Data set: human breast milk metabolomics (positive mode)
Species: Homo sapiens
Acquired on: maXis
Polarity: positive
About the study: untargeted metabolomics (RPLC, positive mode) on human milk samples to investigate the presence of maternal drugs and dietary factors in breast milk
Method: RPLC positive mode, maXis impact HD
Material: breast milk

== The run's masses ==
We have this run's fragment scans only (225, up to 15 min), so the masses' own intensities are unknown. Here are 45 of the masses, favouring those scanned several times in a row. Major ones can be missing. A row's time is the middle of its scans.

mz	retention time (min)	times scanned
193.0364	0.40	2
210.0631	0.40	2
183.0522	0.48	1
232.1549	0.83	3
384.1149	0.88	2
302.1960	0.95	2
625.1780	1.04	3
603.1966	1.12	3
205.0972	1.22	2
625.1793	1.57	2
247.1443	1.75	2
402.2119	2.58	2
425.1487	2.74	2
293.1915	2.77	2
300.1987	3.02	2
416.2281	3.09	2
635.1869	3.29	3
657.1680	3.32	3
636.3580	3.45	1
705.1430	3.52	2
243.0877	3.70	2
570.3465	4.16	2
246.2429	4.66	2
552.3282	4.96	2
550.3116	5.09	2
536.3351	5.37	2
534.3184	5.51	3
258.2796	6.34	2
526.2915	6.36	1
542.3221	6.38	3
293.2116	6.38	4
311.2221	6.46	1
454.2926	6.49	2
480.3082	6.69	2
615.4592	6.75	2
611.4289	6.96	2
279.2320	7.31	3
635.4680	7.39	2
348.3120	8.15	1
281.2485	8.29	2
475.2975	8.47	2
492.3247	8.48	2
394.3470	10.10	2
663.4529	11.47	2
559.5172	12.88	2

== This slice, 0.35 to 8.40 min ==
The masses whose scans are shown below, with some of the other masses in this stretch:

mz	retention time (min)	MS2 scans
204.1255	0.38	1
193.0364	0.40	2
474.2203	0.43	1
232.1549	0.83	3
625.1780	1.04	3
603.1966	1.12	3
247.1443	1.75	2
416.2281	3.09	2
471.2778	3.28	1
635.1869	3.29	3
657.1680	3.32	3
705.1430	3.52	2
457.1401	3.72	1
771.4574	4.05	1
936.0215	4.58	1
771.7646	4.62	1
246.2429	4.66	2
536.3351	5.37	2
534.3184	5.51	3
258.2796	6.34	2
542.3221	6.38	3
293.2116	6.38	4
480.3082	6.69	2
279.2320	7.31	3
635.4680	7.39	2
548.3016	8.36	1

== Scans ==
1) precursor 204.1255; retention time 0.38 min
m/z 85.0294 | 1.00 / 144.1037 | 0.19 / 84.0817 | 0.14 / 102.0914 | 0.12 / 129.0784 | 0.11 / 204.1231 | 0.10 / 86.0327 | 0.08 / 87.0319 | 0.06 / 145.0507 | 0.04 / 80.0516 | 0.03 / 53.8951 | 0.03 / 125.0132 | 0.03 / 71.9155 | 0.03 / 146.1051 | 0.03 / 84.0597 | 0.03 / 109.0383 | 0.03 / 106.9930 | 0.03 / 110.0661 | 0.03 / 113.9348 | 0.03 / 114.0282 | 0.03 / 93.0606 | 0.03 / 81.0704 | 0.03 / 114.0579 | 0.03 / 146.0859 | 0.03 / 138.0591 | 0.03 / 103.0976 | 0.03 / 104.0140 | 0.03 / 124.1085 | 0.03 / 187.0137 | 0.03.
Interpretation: Tentatively Acetylcarnitine, CC(=O)OC(CC(=O)O)C[N+](C)(C)C or a related isomer (C9H18NO4, [M]+). Estimated probability 0.61.
Fragment ions:
  204.1231: C9H18NO4+ (precursor)
  145.0507: C6H9O4+
  144.1037: C7H14NO2+
  102.0914: C5H12NO+
  85.0294: C4H5O2+
  84.0817: C5H10N+

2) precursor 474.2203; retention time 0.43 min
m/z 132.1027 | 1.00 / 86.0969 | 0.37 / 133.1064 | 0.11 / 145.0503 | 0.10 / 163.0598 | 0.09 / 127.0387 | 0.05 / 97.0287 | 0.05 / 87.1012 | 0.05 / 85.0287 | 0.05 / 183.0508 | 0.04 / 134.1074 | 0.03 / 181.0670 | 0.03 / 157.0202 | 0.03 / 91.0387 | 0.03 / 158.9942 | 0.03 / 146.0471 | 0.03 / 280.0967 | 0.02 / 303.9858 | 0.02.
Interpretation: Ion formula probably C18H36NO13+. This ion alone may not settle the call. Estimated probability 0.57.
Fragment ions:
  183.0508: C5H11O7+
  163.0598: C6H11O5+
  145.0503: C6H9O4+
  132.1027: C6H14NO2+
  127.0387: C6H7O3+
  97.0287: C5H5O2+
  86.0969: C5H12N+
  85.0287: C4H5O2+

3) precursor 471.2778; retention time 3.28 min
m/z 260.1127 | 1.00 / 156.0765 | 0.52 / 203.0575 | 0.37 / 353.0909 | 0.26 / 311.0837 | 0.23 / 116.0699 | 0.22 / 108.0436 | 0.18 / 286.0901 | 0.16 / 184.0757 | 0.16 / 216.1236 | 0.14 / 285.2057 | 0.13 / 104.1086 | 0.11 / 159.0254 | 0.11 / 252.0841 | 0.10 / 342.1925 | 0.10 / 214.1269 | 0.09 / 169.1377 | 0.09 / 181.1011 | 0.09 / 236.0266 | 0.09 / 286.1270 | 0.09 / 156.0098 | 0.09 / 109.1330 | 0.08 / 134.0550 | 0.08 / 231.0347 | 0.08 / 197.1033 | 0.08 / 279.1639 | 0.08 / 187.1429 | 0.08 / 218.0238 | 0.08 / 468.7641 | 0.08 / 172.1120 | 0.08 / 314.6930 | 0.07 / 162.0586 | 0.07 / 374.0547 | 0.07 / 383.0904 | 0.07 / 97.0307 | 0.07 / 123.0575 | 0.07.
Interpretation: Low-mass fragments fit 116.0699 C5H10NO2+, 104.1086 C5H14NO+.

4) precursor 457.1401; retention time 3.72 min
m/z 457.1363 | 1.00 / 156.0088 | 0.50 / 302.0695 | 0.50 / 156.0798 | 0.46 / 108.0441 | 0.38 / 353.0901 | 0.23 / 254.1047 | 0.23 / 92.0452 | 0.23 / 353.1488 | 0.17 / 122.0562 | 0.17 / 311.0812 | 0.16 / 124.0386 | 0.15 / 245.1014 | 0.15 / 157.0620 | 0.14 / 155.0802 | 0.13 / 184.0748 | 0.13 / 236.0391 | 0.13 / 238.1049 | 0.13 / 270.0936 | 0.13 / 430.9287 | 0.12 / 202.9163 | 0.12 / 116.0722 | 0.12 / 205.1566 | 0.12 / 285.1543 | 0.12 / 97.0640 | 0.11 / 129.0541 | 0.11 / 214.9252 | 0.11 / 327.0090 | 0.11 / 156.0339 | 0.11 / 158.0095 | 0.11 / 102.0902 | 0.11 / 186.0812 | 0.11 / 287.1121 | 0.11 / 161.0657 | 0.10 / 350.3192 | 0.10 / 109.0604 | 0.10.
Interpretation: C18H25N4O8S+; most likely C18H24N4O8S as [M+H]+. No structure assigned. Estimated probability 0.86. Class: Benzene and substituted derivatives. This scan alone may not settle the call.
Chance of each structure for C18H24N4O8S [M+H]+:
  0.17 COc1cc(NS(=O)(=O)c2ccc(NC3OC(C)C(O)C(O)C3O)cc2)nc(OC)n1 (in silico)
  0.83 not listed
Fragment ions:
  457.1363: C18H25N4O8S+ (precursor)
  311.0812: C12H15N4O4S+
  238.1049: C7H16N3O6+
  161.0657: C4H9N4O3+
  158.0095: C5H4NO5+
  157.0620: C6H9N2O3+
  156.0798: C11H10N+
  156.0339: C3H10NO4S+
  155.0802: C7H11N2O2+
  129.0541: C6H9O3+
  124.0386: C6H6NO2+
  116.0722: C5H10NO2+
  109.0604: C2H9N2O3+
  108.0441: C6H6NO+
  97.0640: C6H9O+

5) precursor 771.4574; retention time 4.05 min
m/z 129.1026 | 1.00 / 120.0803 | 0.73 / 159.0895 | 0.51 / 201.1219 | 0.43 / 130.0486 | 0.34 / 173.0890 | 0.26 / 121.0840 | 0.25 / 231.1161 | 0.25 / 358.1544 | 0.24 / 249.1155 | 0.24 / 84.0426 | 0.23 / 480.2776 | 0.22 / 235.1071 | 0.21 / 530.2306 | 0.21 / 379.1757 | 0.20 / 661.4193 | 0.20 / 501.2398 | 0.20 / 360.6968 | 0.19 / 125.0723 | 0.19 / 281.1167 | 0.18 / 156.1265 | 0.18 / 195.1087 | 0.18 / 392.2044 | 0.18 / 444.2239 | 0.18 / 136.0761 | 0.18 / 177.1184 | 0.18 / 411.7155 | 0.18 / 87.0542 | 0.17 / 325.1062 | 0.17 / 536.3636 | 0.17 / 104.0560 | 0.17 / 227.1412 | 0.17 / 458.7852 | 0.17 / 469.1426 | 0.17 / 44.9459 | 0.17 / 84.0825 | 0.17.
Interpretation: Low-mass fragments fit 87.0542 C3H7N2O+, 84.0825 C5H10N+.

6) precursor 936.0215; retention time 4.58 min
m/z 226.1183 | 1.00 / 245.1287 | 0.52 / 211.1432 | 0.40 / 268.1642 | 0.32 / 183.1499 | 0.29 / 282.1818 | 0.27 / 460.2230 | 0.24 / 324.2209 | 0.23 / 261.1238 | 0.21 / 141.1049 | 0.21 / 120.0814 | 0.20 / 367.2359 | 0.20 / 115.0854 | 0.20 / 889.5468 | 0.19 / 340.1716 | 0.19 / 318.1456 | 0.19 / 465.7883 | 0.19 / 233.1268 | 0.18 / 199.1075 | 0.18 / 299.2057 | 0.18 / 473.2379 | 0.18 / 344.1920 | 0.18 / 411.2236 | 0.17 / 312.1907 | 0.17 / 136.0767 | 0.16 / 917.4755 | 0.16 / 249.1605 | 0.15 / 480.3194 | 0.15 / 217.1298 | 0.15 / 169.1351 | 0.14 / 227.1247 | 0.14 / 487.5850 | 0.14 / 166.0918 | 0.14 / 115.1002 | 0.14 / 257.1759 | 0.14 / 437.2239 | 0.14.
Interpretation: Low-mass fragments fit 120.0814 C8H10N+, 115.0854 C5H11N2O+.

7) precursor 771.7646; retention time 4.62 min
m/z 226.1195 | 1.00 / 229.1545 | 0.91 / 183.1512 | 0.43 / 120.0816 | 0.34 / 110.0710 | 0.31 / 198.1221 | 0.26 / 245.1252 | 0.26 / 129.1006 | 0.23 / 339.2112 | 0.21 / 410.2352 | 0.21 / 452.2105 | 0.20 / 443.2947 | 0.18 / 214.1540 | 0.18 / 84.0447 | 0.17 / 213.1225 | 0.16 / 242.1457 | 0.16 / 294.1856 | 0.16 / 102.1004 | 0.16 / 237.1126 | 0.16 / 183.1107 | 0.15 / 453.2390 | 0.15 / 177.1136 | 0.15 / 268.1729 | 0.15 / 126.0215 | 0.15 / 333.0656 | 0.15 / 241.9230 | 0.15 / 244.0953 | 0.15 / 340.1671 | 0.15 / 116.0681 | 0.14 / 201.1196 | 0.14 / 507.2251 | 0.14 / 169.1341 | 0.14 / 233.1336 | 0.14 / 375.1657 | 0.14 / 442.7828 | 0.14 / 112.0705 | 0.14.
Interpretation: Low-mass fragments fit 120.0816 C8H10N+, 84.0447 C4H6NO+.

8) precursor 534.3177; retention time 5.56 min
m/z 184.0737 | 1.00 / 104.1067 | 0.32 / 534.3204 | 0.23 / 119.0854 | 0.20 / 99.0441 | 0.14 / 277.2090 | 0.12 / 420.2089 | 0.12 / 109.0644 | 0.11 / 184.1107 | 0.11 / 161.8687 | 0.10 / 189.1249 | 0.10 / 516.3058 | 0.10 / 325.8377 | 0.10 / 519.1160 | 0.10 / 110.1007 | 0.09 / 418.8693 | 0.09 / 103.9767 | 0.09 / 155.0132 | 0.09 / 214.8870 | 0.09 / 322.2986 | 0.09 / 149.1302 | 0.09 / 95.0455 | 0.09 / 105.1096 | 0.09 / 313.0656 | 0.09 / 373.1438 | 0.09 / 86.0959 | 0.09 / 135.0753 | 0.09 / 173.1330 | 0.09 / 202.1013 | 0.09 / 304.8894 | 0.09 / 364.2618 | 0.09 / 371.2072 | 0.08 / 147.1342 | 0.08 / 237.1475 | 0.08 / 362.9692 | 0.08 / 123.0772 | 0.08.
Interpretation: Tentatively the lipid PC 18:2 (C26H48NO8P, [M+H]+). Estimated probability 0.61.
Fragment ions:
  534.3204: C26H49NO8P+ (precursor)
  516.3058: C26H47NO7P+
  237.1475: C14H21O3+
  184.0737: C5H15NO4P+
  173.1330: C13H17+
  119.0854: C9H11+
  109.0644: C7H9O+
  104.1067: C5H14NO+
  99.0441: C5H7O2+
  86.0959: C5H12N+

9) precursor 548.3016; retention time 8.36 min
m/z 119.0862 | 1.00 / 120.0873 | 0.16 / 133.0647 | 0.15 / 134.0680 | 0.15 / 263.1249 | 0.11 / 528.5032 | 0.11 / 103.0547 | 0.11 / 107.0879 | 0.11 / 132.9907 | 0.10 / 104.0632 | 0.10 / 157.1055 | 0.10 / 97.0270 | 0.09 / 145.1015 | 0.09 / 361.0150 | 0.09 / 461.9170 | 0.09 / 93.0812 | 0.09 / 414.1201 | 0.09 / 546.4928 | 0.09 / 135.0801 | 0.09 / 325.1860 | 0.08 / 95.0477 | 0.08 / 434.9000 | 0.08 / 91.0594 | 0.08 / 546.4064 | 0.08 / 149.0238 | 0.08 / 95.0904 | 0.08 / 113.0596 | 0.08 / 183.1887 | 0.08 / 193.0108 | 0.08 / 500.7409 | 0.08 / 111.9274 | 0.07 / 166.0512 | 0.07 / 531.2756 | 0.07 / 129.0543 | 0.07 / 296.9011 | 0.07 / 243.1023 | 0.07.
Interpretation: Low-mass fragments fit 119.0862 C9H11+, 103.0547 C8H7+.

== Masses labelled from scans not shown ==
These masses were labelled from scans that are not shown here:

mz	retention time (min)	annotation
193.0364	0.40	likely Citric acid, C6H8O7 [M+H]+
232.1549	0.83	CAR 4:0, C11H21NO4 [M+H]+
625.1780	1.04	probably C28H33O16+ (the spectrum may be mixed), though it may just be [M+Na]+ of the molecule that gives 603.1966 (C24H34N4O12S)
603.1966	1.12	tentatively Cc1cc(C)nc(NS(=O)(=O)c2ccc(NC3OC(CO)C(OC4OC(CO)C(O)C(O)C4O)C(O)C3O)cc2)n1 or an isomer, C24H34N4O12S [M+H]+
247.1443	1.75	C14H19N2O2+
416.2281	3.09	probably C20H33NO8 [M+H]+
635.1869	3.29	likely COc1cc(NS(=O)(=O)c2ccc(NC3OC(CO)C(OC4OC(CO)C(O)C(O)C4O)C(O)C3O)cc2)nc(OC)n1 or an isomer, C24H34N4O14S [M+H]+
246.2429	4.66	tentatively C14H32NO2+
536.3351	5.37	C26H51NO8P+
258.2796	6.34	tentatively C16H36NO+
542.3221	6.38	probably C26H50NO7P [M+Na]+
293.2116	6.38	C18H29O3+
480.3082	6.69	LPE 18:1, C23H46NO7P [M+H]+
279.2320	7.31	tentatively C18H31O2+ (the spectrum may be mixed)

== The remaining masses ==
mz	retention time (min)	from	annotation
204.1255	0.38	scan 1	tentatively Acetylcarnitine or an isomer, C9H18NO4 [M]+
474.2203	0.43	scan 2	tentatively C18H36NO13+
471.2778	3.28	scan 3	not assigned
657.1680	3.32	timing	probably [M+Na]+ of the molecule that gives 635.1869 (C24H34N4O14S)
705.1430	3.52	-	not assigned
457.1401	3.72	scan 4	probably C18H24N4O8S [M+H]+
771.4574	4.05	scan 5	not assigned
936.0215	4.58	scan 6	not assigned
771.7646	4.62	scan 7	not assigned
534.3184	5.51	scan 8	tentatively PC 18:2, C26H48NO8P [M+H]+
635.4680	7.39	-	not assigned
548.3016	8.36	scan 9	not assigned

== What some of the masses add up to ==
- At 3.29 min, 2 masses probably come from one molecule, likely COc1cc(NS(=O)(=O)c2ccc(NC3OC(CO)C(OC4OC(CO)C(O)C(O)C4O)C(O)C3O)cc2)nc(OC)n1 or an isomer (C24H34N4O14S): 635.1869 [M+H]+ and 657.1680 [M+Na]+.